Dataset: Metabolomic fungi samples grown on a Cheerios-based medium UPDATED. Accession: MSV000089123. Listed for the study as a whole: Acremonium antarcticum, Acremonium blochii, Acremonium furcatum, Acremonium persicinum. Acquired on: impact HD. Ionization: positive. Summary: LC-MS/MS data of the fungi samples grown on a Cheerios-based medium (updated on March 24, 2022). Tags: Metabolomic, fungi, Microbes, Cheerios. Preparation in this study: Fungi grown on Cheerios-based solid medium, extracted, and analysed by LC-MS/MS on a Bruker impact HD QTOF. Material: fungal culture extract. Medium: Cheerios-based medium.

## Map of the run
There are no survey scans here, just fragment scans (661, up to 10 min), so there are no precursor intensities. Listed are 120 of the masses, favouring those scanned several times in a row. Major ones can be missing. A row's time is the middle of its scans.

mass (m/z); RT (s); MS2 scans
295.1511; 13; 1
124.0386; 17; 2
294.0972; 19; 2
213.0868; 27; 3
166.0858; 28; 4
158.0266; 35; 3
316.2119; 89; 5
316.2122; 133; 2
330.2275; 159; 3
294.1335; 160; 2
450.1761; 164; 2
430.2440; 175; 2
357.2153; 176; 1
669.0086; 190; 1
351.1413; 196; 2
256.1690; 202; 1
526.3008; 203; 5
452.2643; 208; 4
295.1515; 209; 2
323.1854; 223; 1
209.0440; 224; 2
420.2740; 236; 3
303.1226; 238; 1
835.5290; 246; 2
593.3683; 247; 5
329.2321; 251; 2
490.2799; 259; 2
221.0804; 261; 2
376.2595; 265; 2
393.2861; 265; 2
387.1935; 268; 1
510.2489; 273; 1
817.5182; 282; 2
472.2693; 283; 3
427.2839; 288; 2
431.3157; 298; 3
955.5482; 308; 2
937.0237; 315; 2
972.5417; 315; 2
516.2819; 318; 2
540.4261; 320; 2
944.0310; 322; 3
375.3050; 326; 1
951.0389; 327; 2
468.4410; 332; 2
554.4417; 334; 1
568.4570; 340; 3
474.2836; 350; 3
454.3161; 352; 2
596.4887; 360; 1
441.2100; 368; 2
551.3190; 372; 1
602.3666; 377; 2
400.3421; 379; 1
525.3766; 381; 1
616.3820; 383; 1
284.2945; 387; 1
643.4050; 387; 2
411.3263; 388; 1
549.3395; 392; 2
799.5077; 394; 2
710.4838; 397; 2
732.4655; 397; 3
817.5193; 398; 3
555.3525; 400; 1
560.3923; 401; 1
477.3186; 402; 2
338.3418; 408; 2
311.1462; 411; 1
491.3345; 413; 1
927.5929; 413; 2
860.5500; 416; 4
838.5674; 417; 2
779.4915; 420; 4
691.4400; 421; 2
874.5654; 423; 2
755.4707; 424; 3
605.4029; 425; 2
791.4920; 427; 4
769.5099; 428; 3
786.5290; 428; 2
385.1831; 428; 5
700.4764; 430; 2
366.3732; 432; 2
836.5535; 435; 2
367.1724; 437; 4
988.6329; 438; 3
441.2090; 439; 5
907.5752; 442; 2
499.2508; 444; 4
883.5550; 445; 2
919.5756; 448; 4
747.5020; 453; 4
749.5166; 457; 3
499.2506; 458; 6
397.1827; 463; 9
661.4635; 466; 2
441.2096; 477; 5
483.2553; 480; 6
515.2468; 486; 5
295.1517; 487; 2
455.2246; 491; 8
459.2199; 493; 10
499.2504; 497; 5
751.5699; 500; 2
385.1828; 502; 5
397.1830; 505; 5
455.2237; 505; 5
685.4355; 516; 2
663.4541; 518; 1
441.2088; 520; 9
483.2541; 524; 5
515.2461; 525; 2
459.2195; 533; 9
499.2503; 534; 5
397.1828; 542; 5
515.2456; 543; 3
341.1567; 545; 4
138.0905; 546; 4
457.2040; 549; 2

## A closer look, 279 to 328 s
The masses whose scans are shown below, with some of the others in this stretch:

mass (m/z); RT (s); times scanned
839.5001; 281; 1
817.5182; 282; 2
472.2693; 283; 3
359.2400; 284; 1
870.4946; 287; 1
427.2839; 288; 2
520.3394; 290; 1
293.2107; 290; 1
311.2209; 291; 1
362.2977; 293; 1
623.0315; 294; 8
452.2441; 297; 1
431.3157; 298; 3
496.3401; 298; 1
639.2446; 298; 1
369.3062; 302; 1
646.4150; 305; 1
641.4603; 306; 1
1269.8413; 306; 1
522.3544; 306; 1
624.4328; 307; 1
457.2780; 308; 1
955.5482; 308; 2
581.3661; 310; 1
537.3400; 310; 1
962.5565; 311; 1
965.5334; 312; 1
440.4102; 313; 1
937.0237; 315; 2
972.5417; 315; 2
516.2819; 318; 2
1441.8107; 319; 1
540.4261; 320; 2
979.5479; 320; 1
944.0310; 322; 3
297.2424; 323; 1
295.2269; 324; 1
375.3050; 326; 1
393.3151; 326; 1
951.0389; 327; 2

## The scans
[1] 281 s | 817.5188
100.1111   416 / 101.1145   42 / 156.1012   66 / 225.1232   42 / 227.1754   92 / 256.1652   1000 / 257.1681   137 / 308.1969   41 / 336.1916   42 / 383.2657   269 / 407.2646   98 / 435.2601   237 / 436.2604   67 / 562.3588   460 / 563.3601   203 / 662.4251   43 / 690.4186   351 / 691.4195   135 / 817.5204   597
By mass alone: 156.1012 C8H14NO2+, 100.1111 C6H14N+.

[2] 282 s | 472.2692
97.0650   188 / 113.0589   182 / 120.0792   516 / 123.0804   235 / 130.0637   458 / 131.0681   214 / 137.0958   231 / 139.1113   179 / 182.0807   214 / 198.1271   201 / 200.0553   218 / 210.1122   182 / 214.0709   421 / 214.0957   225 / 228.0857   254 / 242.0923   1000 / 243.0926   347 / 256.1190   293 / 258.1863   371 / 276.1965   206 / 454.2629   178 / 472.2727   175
By mass alone: 139.1113 C9H15O+, 137.0958 C9H13O+, 97.0650 C6H9O+.

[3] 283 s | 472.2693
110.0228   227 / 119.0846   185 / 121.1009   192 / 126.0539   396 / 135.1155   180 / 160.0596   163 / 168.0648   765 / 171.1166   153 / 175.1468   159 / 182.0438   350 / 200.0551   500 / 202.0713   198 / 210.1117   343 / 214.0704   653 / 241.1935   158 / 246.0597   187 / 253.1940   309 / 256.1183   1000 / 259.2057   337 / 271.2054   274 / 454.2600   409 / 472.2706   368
Ion formula probably C27H38NO6+. Estimated probability 0.53.
Assigned peaks: 110.0228 C5H4NO2+ | 119.0846 C9H11+ | 121.1009 C9H13+ | 126.0539 C6H8NO2+ | 135.1155 C10H15+ | 160.0596 C6H10NO4+ | 168.0648 C8H10NO3+ | 171.1166 C13H15+ | 175.1468 C13H19+ | 182.0438 C8H8NO4+ | 200.0551 C8H10NO5+ | 210.1117 C11H16NO3+ | 214.0704 C9H12NO5+ | 241.1935 C18H25+ | 253.1940 C19H25+ | 259.2057 C18H27O+ | 271.2054 C19H27O+ | 472.2706 precursor

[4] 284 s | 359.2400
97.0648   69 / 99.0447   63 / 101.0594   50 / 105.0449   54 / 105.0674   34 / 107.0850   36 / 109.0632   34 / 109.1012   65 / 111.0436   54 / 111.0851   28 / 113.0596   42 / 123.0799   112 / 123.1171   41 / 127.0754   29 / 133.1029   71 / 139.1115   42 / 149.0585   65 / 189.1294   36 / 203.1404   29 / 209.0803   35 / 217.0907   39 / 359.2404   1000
By mass alone: 139.1115 C9H15O+, 127.0754 C7H11O2+, 123.1171 C9H15+, 113.0596 C6H9O2+, 111.0436 C6H7O2+, 109.1012 C8H13+, 107.0850 C8H11+, 101.0594 C5H9O2+, 97.0648 C6H9O+.

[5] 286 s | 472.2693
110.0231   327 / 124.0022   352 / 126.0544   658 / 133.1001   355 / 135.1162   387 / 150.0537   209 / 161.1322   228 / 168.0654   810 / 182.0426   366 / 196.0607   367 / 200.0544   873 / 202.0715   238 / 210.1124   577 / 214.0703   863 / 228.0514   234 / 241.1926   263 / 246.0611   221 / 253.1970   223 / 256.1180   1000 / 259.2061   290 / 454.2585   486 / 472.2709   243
Ion formula probably C27H38NO6+. Estimated probability 0.53.
Assigned peaks: 110.0231 C5H4NO2+ | 126.0544 C6H8NO2+ | 133.1001 C10H13+ | 135.1162 C10H15+ | 150.0537 C8H8NO2+ | 161.1322 C12H17+ | 168.0654 C8H10NO3+ | 200.0544 C8H10NO5+ | 210.1124 C11H16NO3+ | 214.0703 C9H12NO5+ | 256.1180 C12H18NO5+ | 454.2585 C27H36NO5+ loss of H2O | 472.2709 precursor

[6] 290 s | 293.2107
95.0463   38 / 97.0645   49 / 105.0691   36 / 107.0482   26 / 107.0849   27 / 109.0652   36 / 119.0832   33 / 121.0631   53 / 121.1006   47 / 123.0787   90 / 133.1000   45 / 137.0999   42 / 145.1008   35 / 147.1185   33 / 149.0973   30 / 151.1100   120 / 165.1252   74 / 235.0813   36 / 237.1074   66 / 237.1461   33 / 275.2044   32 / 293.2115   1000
Composition C18H29O3+; not identified further.

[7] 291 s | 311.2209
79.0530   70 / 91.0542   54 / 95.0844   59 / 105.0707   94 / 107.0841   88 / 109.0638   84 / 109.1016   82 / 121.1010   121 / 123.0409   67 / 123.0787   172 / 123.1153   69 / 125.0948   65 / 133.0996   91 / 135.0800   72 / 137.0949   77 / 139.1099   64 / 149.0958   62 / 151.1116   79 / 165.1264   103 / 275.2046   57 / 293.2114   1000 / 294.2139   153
C18H31O4+; most likely C18H30O4 as [M+H]+. No structure assigned.

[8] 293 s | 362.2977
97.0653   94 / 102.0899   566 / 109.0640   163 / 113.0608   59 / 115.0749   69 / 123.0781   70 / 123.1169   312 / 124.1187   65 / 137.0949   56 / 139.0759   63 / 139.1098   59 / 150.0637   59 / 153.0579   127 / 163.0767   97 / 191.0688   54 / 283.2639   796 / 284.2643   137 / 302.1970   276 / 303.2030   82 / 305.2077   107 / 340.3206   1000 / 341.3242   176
By mass alone: 123.1169 C9H15+, 115.0749 C6H11O2+.

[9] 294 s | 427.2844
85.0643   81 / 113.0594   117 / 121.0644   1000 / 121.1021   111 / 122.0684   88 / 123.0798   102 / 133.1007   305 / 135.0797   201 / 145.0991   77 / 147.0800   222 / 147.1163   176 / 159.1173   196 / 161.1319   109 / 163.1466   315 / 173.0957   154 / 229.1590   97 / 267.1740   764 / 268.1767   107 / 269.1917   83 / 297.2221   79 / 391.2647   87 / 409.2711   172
C27H39O4+; most likely C27H38O4 as [M+H]+. No structure assigned. Estimated probability 0.93. Likely class: Steroids and steroid derivatives.
Assigned peaks: 85.0643 C5H9O+ | 113.0594 C6H9O2+ | 121.0644 C8H9O+ | 133.1007 C10H13+ | 135.0797 C9H11O+ | 147.0800 C10H11O+ | 147.1163 C11H15+ | 161.1319 C12H17+ | 163.1466 C12H19+ | 173.0957 C12H13O+ | 267.1740 C19H23O+ | 409.2711 C27H37O3+ loss of H2O

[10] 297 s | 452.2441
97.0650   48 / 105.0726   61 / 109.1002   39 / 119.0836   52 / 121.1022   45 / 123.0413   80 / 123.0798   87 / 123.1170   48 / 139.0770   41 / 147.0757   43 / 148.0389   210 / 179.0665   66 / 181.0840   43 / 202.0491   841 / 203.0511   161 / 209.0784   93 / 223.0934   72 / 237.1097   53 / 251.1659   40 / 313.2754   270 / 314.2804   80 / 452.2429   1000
Tentatively GERI-BP001, CC(=O)OC1CCC2(C)C3Cc4c(cc(-c5cccnc5)oc4=O)OC3(C)CCC2C1(C)C (C27H33NO5, [M+H]+). Estimated probability 0.68.
Possible structures for C27H33NO5 [M+H]+ (probability): GERI-BP001, CC(=O)OC1CCC2(C)C3Cc4c(cc(-c5cccnc5)oc4=O)OC3(C)CCC2C1(C)C: 0.68 | COC(=O)C1CCC2(C)C3Cc4c(cc(-c5cccnc5)oc4=O)OC3(C)CCC2C1(C)C: 0.03 | none of these: 0.29
Assigned peaks: 97.0650 C6H9O+ | 109.1002 C8H13+ | 123.1170 C9H15+ | 148.0389 C8H6NO2+ | 202.0491 C11H8NO3+ | 452.2429 precursor

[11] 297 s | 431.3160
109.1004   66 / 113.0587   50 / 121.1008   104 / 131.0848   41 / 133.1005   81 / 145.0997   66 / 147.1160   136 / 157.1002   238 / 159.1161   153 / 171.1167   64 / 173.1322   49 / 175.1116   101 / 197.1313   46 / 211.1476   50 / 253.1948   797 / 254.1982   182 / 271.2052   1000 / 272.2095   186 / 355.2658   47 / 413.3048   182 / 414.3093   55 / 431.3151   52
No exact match. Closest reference: diosgenin, CC1CCC2(OC1)OC1CC3C4CC=C5CC(O)CCC5(C)C4CCC3(C)C1C2C ([M+H]+ 415.3207), shifted by +15.9949 (+O). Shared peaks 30, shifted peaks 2. Ion C27H43O4+, neutral C27H42O4. Suggests an extra oxygen (hydroxylated or oxidized form). The link is tentative.
Assigned peaks: 109.1004 C8H13+ | 121.1008 C9H13+ | 131.0848 C10H11+ | 133.1005 C10H13+ | 145.0997 C11H13+ | 147.1160 C11H15+ | 157.1002 C12H13+ | 159.1161 C12H15+ | 171.1167 C13H15+ | 173.1322 C13H17+ | 175.1116 C12H15O+ | 197.1313 C15H17+ | 211.1476 C16H19+ | 253.1948 C19H25+ | 271.2052 C19H27O+ | 431.3151 precursor

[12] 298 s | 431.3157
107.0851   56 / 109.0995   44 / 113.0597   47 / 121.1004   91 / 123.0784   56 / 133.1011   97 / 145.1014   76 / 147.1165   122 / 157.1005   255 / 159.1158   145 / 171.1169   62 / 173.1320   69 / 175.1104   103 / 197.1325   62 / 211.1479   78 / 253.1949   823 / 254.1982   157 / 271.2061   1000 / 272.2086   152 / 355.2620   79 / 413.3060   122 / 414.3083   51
C27H43O4+; most likely C27H42O4 as [M+H]+. No structure assigned. Estimated probability 0.98. Likely class: Steroids and steroid derivatives.
Assigned peaks: 107.0851 C8H11+ | 113.0597 C6H9O2+ | 121.1004 C9H13+ | 133.1011 C10H13+ | 145.1014 C11H13+ | 147.1165 C11H15+ | 157.1005 C12H13+ | 159.1158 C12H15+ | 171.1169 C13H15+ | 173.1320 C13H17+ | 175.1104 C12H15O+ | 197.1325 C15H17+ | 211.1479 C16H19+ | 253.1949 C19H25+ | 355.2620 C24H35O2+ loss of C3H8O2

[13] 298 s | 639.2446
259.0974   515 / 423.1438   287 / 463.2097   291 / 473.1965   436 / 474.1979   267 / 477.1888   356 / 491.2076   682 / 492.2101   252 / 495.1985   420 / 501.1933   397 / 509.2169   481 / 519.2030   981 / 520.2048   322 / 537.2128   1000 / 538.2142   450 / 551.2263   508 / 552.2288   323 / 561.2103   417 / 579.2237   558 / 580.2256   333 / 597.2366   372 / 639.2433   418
Tentatively CC(=O)OC1(C)C(=O)C2=COC3(C=C2C(=C2C(=O)C(C)(OC(C)=O)C(=O)C4=COC5(CCCC(C)O5)CC42)C1=O)CCCC(C)O3 (C34H38O12, [M+H]+).

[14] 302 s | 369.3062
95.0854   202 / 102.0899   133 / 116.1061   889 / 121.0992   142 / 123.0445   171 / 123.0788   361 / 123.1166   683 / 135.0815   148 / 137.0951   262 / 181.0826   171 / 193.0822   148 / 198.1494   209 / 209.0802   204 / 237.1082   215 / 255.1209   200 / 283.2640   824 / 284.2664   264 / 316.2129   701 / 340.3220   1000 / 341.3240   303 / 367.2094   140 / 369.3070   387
By mass alone: 123.1166 C9H15+, 95.0854 C7H11+.

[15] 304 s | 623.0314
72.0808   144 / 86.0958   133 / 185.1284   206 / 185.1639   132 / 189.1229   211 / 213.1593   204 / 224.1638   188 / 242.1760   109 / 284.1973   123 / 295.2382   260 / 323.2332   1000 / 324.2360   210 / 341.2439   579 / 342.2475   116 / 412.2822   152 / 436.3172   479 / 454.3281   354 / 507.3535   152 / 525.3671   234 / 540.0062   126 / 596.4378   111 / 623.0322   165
By mass alone: 86.0958 C5H12N+, 72.0808 C4H10N+.

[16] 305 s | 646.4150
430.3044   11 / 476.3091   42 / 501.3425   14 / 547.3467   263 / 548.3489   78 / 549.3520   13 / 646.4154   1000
C32H57N5NaO7+; most likely C32H57N5O7 as [M+Na]+. No structure assigned. This ion alone may not settle the call. Estimated probability 0.84.
Assigned peaks: 430.3044 C25H40N3O3+ | 646.4154 precursor

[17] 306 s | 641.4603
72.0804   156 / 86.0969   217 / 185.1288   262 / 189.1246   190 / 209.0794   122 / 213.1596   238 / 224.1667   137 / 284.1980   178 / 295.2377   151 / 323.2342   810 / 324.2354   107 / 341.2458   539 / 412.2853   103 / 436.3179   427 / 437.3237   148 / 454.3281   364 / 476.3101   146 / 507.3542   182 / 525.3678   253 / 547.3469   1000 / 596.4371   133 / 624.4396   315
Elutes with scan 16, and the two masses fit one molecule, C32H57N5O7, as [M+Na]+ there and [M+NH4]+ here. That would make the ion C32H61N6O7+.
Assigned peaks: 72.0804 C4H10N+ | 86.0969 C5H12N+ | 189.1246 C11H15N3+• | 209.0794 C11H13O4+ | 213.1596 C11H21N2O2+ | 295.2377 C17H31N2O2+ | 341.2458 C23H33O2+ | 436.3179 C29H42NO2+ | 454.3281 C29H44NO3+ | 476.3101 C28H44O6+• | 596.4371 C31H58N5O6+ loss of CH3NO

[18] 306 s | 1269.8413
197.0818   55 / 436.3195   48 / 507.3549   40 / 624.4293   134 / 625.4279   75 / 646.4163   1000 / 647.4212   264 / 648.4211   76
Elutes with scan 16, and together they fit one molecule, C32H57N5O7, as [M+Na]+ there and [2M+Na]+ here. So this ion is probably C64H114N10NaO14+.

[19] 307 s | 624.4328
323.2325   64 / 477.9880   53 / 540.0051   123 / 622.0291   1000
Comes out with scan 16, and together they fit one molecule, C32H57N5O7, as [M+Na]+ there and [M+H]+ here. The ion is then C32H58N5O7+.

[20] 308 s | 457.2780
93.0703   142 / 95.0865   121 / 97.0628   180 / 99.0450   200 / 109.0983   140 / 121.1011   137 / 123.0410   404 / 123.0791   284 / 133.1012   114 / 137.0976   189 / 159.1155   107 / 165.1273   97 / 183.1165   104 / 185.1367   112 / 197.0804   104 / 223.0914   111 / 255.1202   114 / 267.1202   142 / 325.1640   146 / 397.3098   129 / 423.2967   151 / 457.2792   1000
By mass alone: 165.1273 C11H17O+, 159.1155 C12H15+, 133.1012 C10H13+, 121.1011 C9H13+, 93.0703 C7H9+.

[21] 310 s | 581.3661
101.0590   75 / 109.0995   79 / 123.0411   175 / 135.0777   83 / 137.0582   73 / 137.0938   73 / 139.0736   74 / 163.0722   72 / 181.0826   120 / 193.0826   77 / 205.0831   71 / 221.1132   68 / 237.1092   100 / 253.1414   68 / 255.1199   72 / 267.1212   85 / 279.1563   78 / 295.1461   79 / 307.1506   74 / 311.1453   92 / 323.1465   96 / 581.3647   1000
Formula candidates: C30H54NaO9+ 0.14.

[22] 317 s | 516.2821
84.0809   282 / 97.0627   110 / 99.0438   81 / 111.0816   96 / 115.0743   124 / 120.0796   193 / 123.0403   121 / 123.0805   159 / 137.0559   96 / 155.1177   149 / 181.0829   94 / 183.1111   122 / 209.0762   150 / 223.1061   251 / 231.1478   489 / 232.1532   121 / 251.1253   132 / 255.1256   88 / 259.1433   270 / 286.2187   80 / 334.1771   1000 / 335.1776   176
C26H38N5O6+; most likely C26H37N5O6 as [M+H]+. No structure assigned. Estimated probability 0.86.
Assigned peaks: 84.0809 C5H10N+ | 99.0438 C5H7O2+ | 115.0743 C6H11O2+ | 120.0796 C8H10N+ | 137.0559 C3H9N2O4+ | 155.1177 C8H15N2O+ | 183.1111 C9H15N2O2+ | 209.0762 C6H13N2O6+ | 223.1061 C11H15N2O3+ | 231.1478 C14H19N2O+ | 251.1253 C12H17N3O3+• | 259.1433 C15H19N2O2+

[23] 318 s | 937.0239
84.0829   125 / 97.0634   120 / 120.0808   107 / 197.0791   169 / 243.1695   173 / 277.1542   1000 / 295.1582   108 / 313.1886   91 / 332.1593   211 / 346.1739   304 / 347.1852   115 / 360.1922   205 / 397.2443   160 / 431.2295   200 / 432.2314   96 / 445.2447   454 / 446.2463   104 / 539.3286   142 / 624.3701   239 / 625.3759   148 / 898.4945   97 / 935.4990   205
By mass alone: 120.0808 C8H10N+.

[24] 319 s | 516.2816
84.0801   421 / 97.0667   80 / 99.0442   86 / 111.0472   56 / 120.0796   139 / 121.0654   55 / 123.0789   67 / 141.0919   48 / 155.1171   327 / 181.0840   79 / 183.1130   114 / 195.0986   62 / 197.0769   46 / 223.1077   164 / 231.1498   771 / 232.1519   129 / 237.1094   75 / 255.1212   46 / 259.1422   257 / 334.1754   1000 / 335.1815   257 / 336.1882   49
C26H38N5O6+; most likely C26H37N5O6 as [M+H]+. No structure assigned. Estimated probability 0.88.
Assigned peaks: 84.0801 C5H10N+ | 99.0442 C5H7O2+ | 120.0796 C8H10N+ | 155.1171 C8H15N2O+ | 183.1130 C9H15N2O2+ | 197.0769 C5H13N2O6+ | 223.1077 C11H15N2O3+ | 255.1212 C13H19O5+ | 259.1422 C15H19N2O2+ | 334.1754 C17H24N3O4+

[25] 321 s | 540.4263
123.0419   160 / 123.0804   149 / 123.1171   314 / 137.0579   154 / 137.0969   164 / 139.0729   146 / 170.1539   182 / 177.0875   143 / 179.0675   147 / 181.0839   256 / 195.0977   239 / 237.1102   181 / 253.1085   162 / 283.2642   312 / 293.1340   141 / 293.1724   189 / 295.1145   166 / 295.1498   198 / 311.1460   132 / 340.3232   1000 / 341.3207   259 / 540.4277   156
Ion formula probably C31H58NO6+. A better scan would help confirm this.

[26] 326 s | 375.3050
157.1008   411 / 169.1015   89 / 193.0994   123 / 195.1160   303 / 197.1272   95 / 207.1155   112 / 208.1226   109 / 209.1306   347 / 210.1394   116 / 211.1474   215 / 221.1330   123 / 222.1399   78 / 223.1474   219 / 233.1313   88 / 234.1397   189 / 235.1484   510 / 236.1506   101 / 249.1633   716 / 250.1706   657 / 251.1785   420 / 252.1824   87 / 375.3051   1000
Ion formula probably C28H39+. This ion alone may not settle the call. Estimated probability 0.60.
Assigned peaks: 157.1008 C12H13+ | 193.0994 C15H13+ | 195.1160 C15H15+ | 207.1155 C16H15+ | 209.1306 C16H17+ | 210.1394 C16H18+• | 211.1474 C16H19+ | 222.1399 C17H18+• | 223.1474 C17H19+ | 233.1313 C18H17+ | 234.1397 C18H18+• | 249.1633 C19H21+ | 250.1706 C19H22+• | 251.1785 C19H23+ | 375.3051 precursor

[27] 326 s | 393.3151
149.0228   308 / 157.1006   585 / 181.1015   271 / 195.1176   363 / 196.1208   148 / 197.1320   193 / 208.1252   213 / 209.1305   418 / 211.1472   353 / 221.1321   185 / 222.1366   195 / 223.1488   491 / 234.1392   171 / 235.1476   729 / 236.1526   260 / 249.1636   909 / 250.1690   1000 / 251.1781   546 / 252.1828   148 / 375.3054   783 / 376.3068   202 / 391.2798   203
Ion formula probably C28H41O+. The call may need more than this one scan.

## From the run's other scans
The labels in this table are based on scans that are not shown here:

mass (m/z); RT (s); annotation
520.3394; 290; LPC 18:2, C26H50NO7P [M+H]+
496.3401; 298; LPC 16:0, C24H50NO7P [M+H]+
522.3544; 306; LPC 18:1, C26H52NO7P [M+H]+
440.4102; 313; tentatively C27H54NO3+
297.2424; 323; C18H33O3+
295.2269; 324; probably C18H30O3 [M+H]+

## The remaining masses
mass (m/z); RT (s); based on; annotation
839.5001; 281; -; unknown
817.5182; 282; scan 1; unknown
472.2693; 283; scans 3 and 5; tentatively C27H38NO6+
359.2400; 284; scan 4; unknown
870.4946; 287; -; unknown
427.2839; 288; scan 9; probably C27H38O4 [M+H]+
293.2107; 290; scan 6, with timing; probably [M+H-H2O]+ of the molecule that gives 311.2209 (C18H30O4)
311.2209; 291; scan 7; probably C18H30O4 [M+H]+
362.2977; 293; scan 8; unknown
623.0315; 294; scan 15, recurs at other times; unknown (perhaps background, or a peak's tail)
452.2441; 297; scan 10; tentatively GERI-BP001, C27H33NO5 [M+H]+
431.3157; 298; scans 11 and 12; probably C27H42O4 [M+H]+
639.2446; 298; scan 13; tentatively CC(=O)OC1(C)C(=O)C2=COC3(C=C2C(=C2C(=O)C(C)(OC(C)=O)C(=O)C4=COC5(CCCC(C)O5)CC42)C1=O)CCCC(C)O3, C34H38O12 [M+H]+
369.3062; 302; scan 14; unknown
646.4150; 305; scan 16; probably C32H57N5O7 [M+Na]+
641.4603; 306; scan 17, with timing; probably [M+NH4]+ of the molecule that gives 646.4150 (C32H57N5O7)
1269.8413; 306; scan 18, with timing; probably [2M+Na]+ of the molecule that gives 646.4150 (C32H57N5O7)
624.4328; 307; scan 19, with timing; probably [M+H]+ of the molecule that gives 646.4150 (C32H57N5O7)
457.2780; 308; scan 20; unknown
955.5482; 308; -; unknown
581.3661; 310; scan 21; unknown
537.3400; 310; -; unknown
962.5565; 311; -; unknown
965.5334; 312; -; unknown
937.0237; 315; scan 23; unknown
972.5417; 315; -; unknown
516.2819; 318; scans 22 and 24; probably C26H37N5O6 [M+H]+
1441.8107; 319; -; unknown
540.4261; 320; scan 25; tentatively C31H58NO6+
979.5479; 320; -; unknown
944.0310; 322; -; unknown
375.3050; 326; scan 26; tentatively C28H39+
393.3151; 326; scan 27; tentatively C28H41O+
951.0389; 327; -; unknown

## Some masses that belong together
- At 291 s, 2 masses probably come from one molecule, C18H30O4: 311.2209 [M+H]+ and 293.2107 [M+H-H2O]+.
- At 305 s, 4 masses probably come from one molecule, C32H57N5O7: 646.4150 [M+Na]+, 624.4328 [M+H]+, 641.4603 [M+NH4]+ and 1269.8413 [2M+Na]+.